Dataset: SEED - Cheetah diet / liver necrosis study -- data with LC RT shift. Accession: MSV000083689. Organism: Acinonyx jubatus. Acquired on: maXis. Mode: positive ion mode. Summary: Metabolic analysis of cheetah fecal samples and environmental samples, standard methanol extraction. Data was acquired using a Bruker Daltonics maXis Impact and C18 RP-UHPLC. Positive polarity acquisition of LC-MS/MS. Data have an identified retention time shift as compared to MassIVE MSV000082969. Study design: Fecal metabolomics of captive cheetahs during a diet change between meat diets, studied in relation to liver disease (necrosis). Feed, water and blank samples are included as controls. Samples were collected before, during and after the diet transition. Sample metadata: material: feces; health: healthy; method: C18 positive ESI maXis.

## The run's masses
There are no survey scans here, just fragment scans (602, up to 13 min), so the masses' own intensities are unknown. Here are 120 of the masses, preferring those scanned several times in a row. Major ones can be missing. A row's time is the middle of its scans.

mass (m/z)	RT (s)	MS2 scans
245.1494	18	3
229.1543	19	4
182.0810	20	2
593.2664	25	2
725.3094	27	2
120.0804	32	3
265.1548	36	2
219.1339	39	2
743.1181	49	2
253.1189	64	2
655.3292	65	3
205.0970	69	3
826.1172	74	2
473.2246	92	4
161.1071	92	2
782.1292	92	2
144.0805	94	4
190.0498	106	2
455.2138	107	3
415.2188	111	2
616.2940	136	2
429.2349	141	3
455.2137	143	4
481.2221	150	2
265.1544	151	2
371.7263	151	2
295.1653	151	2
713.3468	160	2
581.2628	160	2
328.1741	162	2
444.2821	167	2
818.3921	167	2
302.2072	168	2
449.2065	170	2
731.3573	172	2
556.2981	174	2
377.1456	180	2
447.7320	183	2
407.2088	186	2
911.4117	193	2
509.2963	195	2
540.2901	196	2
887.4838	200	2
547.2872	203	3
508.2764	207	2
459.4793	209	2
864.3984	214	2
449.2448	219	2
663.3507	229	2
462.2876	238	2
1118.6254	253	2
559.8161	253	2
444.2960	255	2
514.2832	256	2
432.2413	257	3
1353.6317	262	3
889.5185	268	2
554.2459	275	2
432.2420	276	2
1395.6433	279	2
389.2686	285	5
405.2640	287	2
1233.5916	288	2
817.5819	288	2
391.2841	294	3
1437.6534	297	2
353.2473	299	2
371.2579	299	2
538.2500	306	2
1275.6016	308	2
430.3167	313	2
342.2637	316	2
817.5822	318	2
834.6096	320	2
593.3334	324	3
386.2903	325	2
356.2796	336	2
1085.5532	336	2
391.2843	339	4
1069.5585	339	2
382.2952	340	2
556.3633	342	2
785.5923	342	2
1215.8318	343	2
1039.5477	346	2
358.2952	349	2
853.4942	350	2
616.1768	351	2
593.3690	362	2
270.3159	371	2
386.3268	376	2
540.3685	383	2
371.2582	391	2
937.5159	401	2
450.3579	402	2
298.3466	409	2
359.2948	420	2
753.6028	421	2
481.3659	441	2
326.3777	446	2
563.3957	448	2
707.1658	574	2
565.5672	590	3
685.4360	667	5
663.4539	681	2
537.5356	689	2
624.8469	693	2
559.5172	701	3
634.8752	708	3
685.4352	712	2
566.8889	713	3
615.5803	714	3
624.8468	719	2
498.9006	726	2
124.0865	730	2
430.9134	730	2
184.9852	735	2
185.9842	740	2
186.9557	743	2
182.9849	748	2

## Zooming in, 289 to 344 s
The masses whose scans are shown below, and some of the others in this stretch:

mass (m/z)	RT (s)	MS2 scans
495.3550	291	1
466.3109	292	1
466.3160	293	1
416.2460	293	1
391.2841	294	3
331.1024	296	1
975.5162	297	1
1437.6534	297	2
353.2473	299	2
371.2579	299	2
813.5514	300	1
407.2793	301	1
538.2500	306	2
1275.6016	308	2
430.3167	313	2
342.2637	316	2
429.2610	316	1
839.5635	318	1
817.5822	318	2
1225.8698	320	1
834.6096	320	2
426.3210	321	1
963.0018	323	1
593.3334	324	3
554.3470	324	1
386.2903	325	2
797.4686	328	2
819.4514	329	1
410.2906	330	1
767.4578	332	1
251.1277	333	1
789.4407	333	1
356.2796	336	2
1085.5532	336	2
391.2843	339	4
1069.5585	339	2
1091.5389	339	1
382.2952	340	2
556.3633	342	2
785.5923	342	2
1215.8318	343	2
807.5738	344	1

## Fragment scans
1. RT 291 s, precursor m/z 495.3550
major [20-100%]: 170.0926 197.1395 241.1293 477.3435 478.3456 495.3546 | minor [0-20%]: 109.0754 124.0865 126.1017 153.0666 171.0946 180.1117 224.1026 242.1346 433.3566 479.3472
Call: Ion C26H47N4O5+, likely [M+H]+ of C26H46N4O5; structure open. Confidence 0.97.
Chance of each structure for C26H46N4O5 [M+H]+: 6% CCCCCCCCCCCCCC(O)CC(=O)NCCC(=O)NC(Cc1cncn1C)C(=O)O (in silico); 4% Cn1cncc1CC(NC(=O)CCNC(=O)CCCCCCCCCCCCCCCO)C(=O)O (in silico); 90% other
Assigned peaks: m/z 109.0754 C6H9N2+; m/z 124.0865 C6H10N3+; m/z 126.1017 C6H12N3+; m/z 170.0926 C7H12N3O2+; m/z 180.1117 C9H14N3O+; m/z 197.1395 C9H17N4O+; m/z 224.1026 C10H14N3O3+; m/z 241.1293 C10H17N4O3+; m/z 477.3435 C26H45N4O4+ (loss of H2O); m/z 495.3546 C26H47N4O5+ (precursor)

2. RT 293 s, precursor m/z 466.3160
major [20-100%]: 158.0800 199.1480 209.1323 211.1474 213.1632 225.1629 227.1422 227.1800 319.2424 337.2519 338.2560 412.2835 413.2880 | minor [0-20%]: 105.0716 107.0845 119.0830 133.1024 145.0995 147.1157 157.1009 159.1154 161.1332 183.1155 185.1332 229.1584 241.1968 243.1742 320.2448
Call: Level 2: glycocholic acid | C26H43NO6 | [M+H]+ | CC(CCC(=O)NCC(=O)O)C1CCC2C3C(O)CC4CC(O)CCC4(C)C3CC(O)C12C. Compound class: Lipids and lipid-like molecules / Steroids and steroid derivatives.
Assigned peaks: m/z 107.0845 C8H11+; m/z 147.1157 C11H15+; m/z 157.1009 C12H13+; m/z 158.0800 C7H12NO3+; m/z 183.1155 C14H15+; m/z 199.1480 C15H19+; m/z 209.1323 C16H17+; m/z 211.1474 C16H19+; m/z 213.1632 C16H21+; m/z 225.1629 C17H21+; m/z 227.1422 C16H19O+; m/z 229.1584 C16H21O+; m/z 243.1742 C17H23O+; m/z 319.2424 C24H31+; m/z 337.2519 C24H33O+; m/z 412.2835 C26H38NO3+ (loss of 3 H2O)

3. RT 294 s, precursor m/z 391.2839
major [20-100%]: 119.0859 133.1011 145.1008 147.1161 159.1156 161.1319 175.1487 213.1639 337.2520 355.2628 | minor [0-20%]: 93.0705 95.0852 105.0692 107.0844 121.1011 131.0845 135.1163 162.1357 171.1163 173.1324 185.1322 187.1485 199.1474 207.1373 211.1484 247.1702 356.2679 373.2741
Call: Ion C24H39O4+, likely [M+H]+ of C24H38O4; structure open. Confidence 0.79. Class: Steroids and steroid derivatives.
Chance of each structure: 16% CC(CCC(=O)O)C1CCC2C3CC(=O)C4CC(O)CCC4(C)C3CCC12C as [M+H]+; 6% 3beta,7beta-Dihydroxychol-5-en-24-oic Acid, CC(CCC(=O)O)C1CCC2C3C(O)C=C4CC(O)CCC4(C)C3CCC12C as [M+H]+; 4% Muricholic acid, CC(CCC(=O)O)C1CCC2C3C(O)C(O)C4CC(O)CCC4(C)C3CCC12C as [M+H-H2O]+; 4% 12alpha-hydroxy-3-oxo-5beta-cholan-24-oate, CC(CCC(=O)O)C1CCC2C3CCC4CC(=O)CCC4(C)C3CC(O)C12C as [M+H]+; 70% other
Assigned peaks: m/z 93.0705 C7H9+; m/z 95.0852 C7H11+; m/z 105.0692 C8H9+; m/z 107.0844 C8H11+; m/z 119.0859 C9H11+; m/z 121.1011 C9H13+; m/z 131.0845 C10H11+; m/z 133.1011 C10H13+; m/z 135.1163 C10H15+; m/z 145.1008 C11H13+; m/z 147.1161 C11H15+; m/z 159.1156 C12H15+; m/z 161.1319 C12H17+; m/z 171.1163 C13H15+; m/z 173.1324 C13H17+; m/z 175.1487 C13H19+; m/z 185.1322 C14H17+; m/z 187.1485 C14H19+; m/z 199.1474 C15H19+; m/z 207.1373 C13H19O2+; m/z 211.1484 C16H19+; m/z 213.1639 C16H21+; m/z 337.2520 C24H33O+ (loss of 3 H2O); m/z 355.2628 C24H35O2+ (loss of 2 H2O); m/z 373.2741 C24H37O3+ (loss of H2O)

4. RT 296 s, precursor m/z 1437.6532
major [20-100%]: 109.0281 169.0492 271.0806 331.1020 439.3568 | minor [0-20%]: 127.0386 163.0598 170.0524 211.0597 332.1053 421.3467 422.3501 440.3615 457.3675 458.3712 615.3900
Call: Formula C67H104O33, ion [M+H]+. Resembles soyasaponin Ab (CC(=O)OCC1OC(OC2C(O)COC(OC3C(O)C(C)(C)CC4C5=CCC6C7(C)CCC(OC8OC(C(=O)O)C(O)C(O)C8OC8OC(CO)C(O)C(O)C8OC8OC(CO)C(O)C(O)C8O)C(C)(CO)C7CCC6(C)C5(C)CCC43C)C2O)C(OC(C)=O)C(OC(C)=O)C1OC(C)=O) but not peak for peak; possibly an isomer. Belongs to Lipids and lipid-like molecules / Prenol lipids.

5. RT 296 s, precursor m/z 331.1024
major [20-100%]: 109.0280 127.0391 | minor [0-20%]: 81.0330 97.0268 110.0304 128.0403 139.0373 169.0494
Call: Ion formula C14H19O9+; adduct and structure open. Confidence 1.00. Class: Carboxylic acids and derivatives.
Chance of each structure for C14H20O10 [M+H-H2O]+: 18% CC(=O)OCC1OC(O)C(OC(C)=O)C(OC(C)=O)C1OC(C)=O; 82% other
Assigned peaks: m/z 81.0330 C5H5O+; m/z 109.0280 C6H5O2+; m/z 127.0391 C6H7O3+; m/z 169.0494 C8H9O4+

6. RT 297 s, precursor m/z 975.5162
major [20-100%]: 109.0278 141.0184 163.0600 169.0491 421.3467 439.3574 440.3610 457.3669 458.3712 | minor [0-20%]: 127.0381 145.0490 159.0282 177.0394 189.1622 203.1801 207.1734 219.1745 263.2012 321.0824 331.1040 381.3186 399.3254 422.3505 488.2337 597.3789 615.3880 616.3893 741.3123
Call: Ion C48H79O20+, likely [M+H]+ of C48H78O20; structure open. Confidence 0.96.
Assigned peaks: m/z 109.0278 C6H5O2+; m/z 127.0381 C6H7O3+; m/z 141.0184 C6H5O4+; m/z 145.0490 C6H9O4+; m/z 159.0282 C6H7O5+; m/z 163.0600 C6H11O5+; m/z 169.0491 C8H9O4+; m/z 177.0394 C6H9O6+; m/z 207.1734 C14H23O+; m/z 219.1745 C15H23O+; m/z 399.3254 C27H43O2+; m/z 421.3467 C30H45O+; m/z 439.3574 C30H47O2+; m/z 457.3669 C30H49O3+; m/z 597.3789 C36H53O7+; m/z 615.3880 C36H55O8+

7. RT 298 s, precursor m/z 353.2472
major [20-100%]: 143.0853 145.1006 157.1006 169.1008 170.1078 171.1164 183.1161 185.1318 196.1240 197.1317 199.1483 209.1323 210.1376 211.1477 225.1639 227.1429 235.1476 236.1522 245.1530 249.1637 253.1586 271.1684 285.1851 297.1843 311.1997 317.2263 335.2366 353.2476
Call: Ion formula C24H33O2+; adduct and structure open. Confidence 1.00. Class: Steroids and steroid derivatives. May be an in-source fragment.
Assigned peaks: m/z 143.0853 C11H11+; m/z 145.1006 C11H13+; m/z 157.1006 C12H13+; m/z 169.1008 C13H13+; m/z 170.1078 C13H14+•; m/z 171.1164 C13H15+; m/z 183.1161 C14H15+; m/z 185.1318 C14H17+; m/z 196.1240 C15H16+•; m/z 197.1317 C15H17+; m/z 199.1483 C15H19+; m/z 209.1323 C16H17+; m/z 211.1477 C16H19+; m/z 225.1639 C17H21+; m/z 227.1429 C16H19O+; m/z 235.1476 C18H19+; m/z 245.1530 C16H21O2+; m/z 249.1637 C19H21+; m/z 253.1586 C18H21O+; m/z 271.1684 C18H23O2+ (loss of C6H10); m/z 285.1851 C19H25O2+ (loss of C5H8); m/z 297.1843 C20H25O2+ (loss of C4H8); m/z 311.1997 C21H27O2+ (loss of C3H6); m/z 317.2263 C24H29+ (loss of 2 H2O); m/z 335.2366 C24H31O+ (loss of H2O); m/z 353.2476 C24H33O2+ (precursor)

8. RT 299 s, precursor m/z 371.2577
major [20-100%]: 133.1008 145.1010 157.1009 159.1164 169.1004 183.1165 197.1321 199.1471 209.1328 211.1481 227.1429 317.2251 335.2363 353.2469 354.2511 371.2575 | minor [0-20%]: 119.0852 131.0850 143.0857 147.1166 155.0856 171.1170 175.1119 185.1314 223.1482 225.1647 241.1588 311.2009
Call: Ion formula C24H35O3+; adduct and structure open. Confidence 1.00. Class: Steroids and steroid derivatives. May be an in-source fragment.
Assigned peaks: m/z 119.0852 C9H11+; m/z 131.0850 C10H11+; m/z 133.1008 C10H13+; m/z 143.0857 C11H11+; m/z 145.1010 C11H13+; m/z 147.1166 C11H15+; m/z 155.0856 C12H11+; m/z 157.1009 C12H13+; m/z 159.1164 C12H15+; m/z 169.1004 C13H13+; m/z 171.1170 C13H15+; m/z 175.1119 C12H15O+; m/z 183.1165 C14H15+; m/z 185.1314 C14H17+; m/z 197.1321 C15H17+; m/z 199.1471 C15H19+; m/z 209.1328 C16H17+; m/z 211.1481 C16H19+; m/z 223.1482 C17H19+; m/z 227.1429 C16H19O+; m/z 241.1588 C17H21O+; m/z 311.2009 C21H27O2+ (loss of C3H8O); m/z 317.2251 C24H29+ (loss of 3 H2O); m/z 335.2363 C24H31O+ (loss of 2 H2O); m/z 353.2469 C24H33O2+ (loss of H2O); m/z 371.2575 C24H35O3+ (precursor)

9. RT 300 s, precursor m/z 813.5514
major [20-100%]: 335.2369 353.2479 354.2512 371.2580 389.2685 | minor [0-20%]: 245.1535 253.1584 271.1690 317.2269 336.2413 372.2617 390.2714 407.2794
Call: Ion formula C48H77O10+; adduct and structure open. Confidence 1.00. Class: Steroids and steroid derivatives.
Assigned peaks: m/z 245.1535 C16H21O2+; m/z 253.1584 C18H21O+; m/z 271.1690 C18H23O2+; m/z 317.2269 C24H29+; m/z 335.2369 C24H31O+; m/z 353.2479 C24H33O2+; m/z 371.2580 C24H35O3+; m/z 389.2685 C24H37O4+; m/z 407.2794 C24H39O5+

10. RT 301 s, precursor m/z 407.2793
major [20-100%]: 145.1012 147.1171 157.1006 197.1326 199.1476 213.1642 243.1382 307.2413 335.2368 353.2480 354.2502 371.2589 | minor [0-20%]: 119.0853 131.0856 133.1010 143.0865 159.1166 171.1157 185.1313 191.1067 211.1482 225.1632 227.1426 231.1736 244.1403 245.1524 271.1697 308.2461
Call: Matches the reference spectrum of 3-alpha-7-beta-12-keto. Formula C24H38O5, ion [M+H]+, structure CC(CCC(=O)O)C1CCC2C3C(O)CC4CC(O)CCC4(C)C3CC(=O)C12C. Belongs to Lipids and lipid-like molecules / Steroids and steroid derivatives.
Assigned peaks: m/z 119.0853 C9H11+; m/z 131.0856 C10H11+; m/z 133.1010 C10H13+; m/z 145.1012 C11H13+; m/z 147.1171 C11H15+; m/z 157.1006 C12H13+; m/z 159.1166 C12H15+; m/z 171.1157 C13H15+; m/z 185.1313 C14H17+; m/z 191.1067 C12H15O2+; m/z 197.1326 C15H17+; m/z 199.1476 C15H19+; m/z 211.1482 C16H19+; m/z 213.1642 C16H21+; m/z 231.1736 C16H23O+; m/z 245.1524 C16H21O2+; m/z 307.2413 C23H31+; m/z 335.2368 C24H31O+; m/z 353.2480 C24H33O2+ (loss of 3 H2O)

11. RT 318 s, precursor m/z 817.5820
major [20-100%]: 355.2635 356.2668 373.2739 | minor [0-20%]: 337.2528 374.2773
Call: Ion formula C48H81O10+; adduct and structure open. Confidence 1.00. Class: Steroids and steroid derivatives.
Assigned peaks: m/z 337.2528 C24H33O+; m/z 355.2635 C24H35O2+; m/z 373.2739 C24H37O3+

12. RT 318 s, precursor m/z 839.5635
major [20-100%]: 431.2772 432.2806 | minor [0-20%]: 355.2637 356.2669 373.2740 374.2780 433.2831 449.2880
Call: Ion formula C48H80NaO10+; adduct and structure open. Confidence 1.00. Class: Steroids and steroid derivatives.
Assigned peaks: m/z 373.2740 C24H37O3+

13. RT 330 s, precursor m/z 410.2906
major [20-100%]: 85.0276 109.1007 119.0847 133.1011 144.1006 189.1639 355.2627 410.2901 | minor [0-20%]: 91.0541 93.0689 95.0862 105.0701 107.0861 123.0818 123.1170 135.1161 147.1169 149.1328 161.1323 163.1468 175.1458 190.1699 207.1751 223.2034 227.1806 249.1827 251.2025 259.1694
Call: [M+H]+ of CAR 16:3;O, C23H39NO5 (rule-based lipid annotation). Only the carbons, unsaturation and extra oxygens of the chain are known.
Assigned peaks: m/z 85.0276 C4H5O2+; m/z 91.0541 C7H7+; m/z 93.0689 C7H9+; m/z 95.0862 C7H11+; m/z 105.0701 C8H9+; m/z 107.0861 C8H11+; m/z 109.1007 C8H13+; m/z 119.0847 C9H11+; m/z 123.1170 C9H15+; m/z 133.1011 C10H13+; m/z 135.1161 C10H15+; m/z 144.1006 C7H14NO2+; m/z 147.1169 C11H15+; m/z 149.1328 C11H17+; m/z 161.1323 C12H17+; m/z 163.1468 C12H19+; m/z 189.1639 C14H21+; m/z 410.2901 C23H40NO5+ (precursor)

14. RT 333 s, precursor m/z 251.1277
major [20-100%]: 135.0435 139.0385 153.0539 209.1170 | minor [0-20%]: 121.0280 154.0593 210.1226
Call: Ion C14H19O4+, likely [M+H]+ of C14H18O4; structure open. Confidence 0.79.
Assigned peaks: m/z 121.0280 C7H5O2+; m/z 135.0435 C8H7O2+; m/z 139.0385 C7H7O3+; m/z 153.0539 C8H9O3+ (loss of C6H10O); m/z 209.1170 C12H17O3+ (loss of C2H2O)

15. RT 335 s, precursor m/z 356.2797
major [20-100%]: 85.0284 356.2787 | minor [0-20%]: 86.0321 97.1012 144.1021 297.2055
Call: acylcarnitine; CAR 13:1; C20H37NO4; [M+H]+. The chain is known only by its carbons and double bonds.
Assigned peaks: m/z 85.0284 C4H5O2+; m/z 97.1012 C7H13+; m/z 144.1021 C7H14NO2+; m/z 297.2055 C17H29O4+ (loss of C3H9N); m/z 356.2787 C20H38NO4+ (precursor)

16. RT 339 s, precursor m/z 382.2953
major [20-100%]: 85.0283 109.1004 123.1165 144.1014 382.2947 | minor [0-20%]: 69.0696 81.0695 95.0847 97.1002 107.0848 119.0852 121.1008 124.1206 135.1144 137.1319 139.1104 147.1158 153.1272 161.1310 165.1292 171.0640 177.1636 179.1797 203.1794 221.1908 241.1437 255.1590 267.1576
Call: Ion formula C22H40NO4+; adduct and structure open. Confidence 1.00.
Assigned peaks: m/z 69.0696 C5H9+; m/z 81.0695 C6H9+; m/z 85.0283 C4H5O2+; m/z 95.0847 C7H11+; m/z 97.1002 C7H13+; m/z 107.0848 C8H11+; m/z 109.1004 C8H13+; m/z 119.0852 C9H11+; m/z 121.1008 C9H13+; m/z 123.1165 C9H15+; m/z 137.1319 C10H17+; m/z 139.1104 C9H15O+; m/z 144.1014 C7H14NO2+; m/z 147.1158 C11H15+; m/z 153.1272 C10H17O+; m/z 171.0640 C8H11O4+; m/z 177.1636 C13H21+; m/z 179.1797 C13H23+; m/z 203.1794 C15H23+; m/z 241.1437 C13H21O4+; m/z 255.1590 C14H23O4+; m/z 267.1576 C15H23O4+; m/z 382.2947 C22H40NO4+ (precursor)

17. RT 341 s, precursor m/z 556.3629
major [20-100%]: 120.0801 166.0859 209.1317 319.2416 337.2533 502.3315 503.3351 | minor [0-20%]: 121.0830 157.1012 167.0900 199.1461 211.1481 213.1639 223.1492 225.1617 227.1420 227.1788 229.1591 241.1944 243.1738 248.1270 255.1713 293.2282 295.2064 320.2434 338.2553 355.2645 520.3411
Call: Putatively Phe-CA (C33H49NO6, [M+H]+): CC(CCC(=O)NC(Cc1ccccc1)C(=O)O)C1CCC2C3C(O)CC4CC(O)CCC4(C)C3CC(O)C12C Stereochemistry is not determined.
Assigned peaks: m/z 120.0801 C8H10N+ phenylalanine immonium; m/z 157.1012 C12H13+; m/z 166.0859 C9H12NO2+; m/z 209.1317 C16H17+; m/z 211.1481 C16H19+; m/z 213.1639 C16H21+; m/z 227.1420 C16H19O+; m/z 227.1788 C17H23+; m/z 229.1591 C16H21O+; m/z 241.1944 C18H25+; m/z 243.1738 C17H23O+; m/z 248.1270 C14H18NO3+; m/z 319.2416 C24H31+; m/z 502.3315 C33H44NO3+ (loss of 3 H2O); m/z 520.3411 C33H46NO4+ (loss of 2 H2O)

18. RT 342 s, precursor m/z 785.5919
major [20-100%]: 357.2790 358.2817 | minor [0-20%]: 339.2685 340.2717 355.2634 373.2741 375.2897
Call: Ion formula C48H81O8+; adduct and structure open. Confidence 1.00. Class: Steroids and steroid derivatives.
Assigned peaks: m/z 339.2685 C24H35O+; m/z 355.2634 C24H35O2+; m/z 357.2790 C24H37O2+; m/z 373.2741 C24H37O3+; m/z 375.2897 C24H39O3+

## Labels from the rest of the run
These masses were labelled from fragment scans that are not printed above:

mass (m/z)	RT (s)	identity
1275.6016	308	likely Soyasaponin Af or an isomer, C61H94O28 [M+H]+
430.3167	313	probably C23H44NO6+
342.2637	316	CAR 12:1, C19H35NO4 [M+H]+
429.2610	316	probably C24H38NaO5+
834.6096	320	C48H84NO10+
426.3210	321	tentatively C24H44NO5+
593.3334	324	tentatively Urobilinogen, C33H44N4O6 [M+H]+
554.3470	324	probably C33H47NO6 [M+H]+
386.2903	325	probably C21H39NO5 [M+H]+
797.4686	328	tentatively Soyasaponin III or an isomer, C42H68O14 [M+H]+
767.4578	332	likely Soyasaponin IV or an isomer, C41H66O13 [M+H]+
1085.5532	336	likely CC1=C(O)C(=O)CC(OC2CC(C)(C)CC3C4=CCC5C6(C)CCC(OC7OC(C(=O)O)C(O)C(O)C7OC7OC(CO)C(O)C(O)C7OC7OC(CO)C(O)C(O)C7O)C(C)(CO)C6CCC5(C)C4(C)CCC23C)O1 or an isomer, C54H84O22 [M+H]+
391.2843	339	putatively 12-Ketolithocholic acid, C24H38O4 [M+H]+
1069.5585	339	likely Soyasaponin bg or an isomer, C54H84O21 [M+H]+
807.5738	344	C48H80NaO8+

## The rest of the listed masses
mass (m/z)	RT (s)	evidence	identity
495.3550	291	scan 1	probably C26H46N4O5 [M+H]+
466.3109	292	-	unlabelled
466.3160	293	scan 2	putatively glycocholic acid, C26H43NO6 [M+H]+
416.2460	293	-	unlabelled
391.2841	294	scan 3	probably C24H38O4 [M+H]+
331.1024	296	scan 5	C14H19O9+
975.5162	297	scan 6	probably C48H78O20 [M+H]+
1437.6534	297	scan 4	tentatively soyasaponin Ab or an isomer, C67H104O33 [M+H]+
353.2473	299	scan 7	C24H33O2+
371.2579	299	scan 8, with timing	probably [M+H-2H2O]+ of the molecule that gives 407.2793 (putatively 3-alpha-7-beta-12-keto)
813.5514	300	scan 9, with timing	probably [2M+H]+ of the molecule that gives 407.2793 (putatively 3-alpha-7-beta-12-keto)
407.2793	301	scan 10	putatively 3-alpha-7-beta-12-keto, C24H38O5 [M+H]+
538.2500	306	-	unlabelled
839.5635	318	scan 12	C48H80NaO10+
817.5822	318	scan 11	C48H81O10+
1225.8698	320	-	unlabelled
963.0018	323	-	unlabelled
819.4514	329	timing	probably [M+Na]+ of the molecule that gives 797.4686 (tentatively Soyasaponin III or an isomer)
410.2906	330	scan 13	CAR 16:3;O, C23H39NO5 [M+H]+
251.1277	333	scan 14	probably C14H18O4 [M+H]+
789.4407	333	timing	probably [M+Na]+ of the molecule that gives 767.4578 (likely Soyasaponin IV or an isomer)
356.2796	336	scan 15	CAR 13:1, C20H37NO4 [M+H]+
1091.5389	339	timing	probably [M+Na]+ of the molecule that gives 1069.5585 (likely Soyasaponin bg or an isomer)
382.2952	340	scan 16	C22H40NO4+
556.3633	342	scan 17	putatively Phe-CA, C33H49NO6 [M+H]+
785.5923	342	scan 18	C48H81O8+
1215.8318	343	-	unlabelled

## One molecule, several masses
- At 301 s, 3 masses probably come from one molecule, putatively 3-alpha-7-beta-12-keto (C24H38O5): 407.2793 [M+H]+, 371.2579 [M+H-2H2O]+ and 813.5514 [2M+H]+.
- At 328 s, 2 masses probably come from one molecule, tentatively Soyasaponin III or an isomer (C42H68O14): 797.4686 [M+H]+ and 819.4514 [M+Na]+.
- At 332 s, 2 masses probably come from one molecule, likely Soyasaponin IV or an isomer (C41H66O13): 767.4578 [M+H]+ and 789.4407 [M+Na]+.
- At 339 s, 2 masses probably come from one molecule, likely Soyasaponin bg or an isomer (C54H84O21): 1069.5585 [M+H]+ and 1091.5389 [M+Na]+.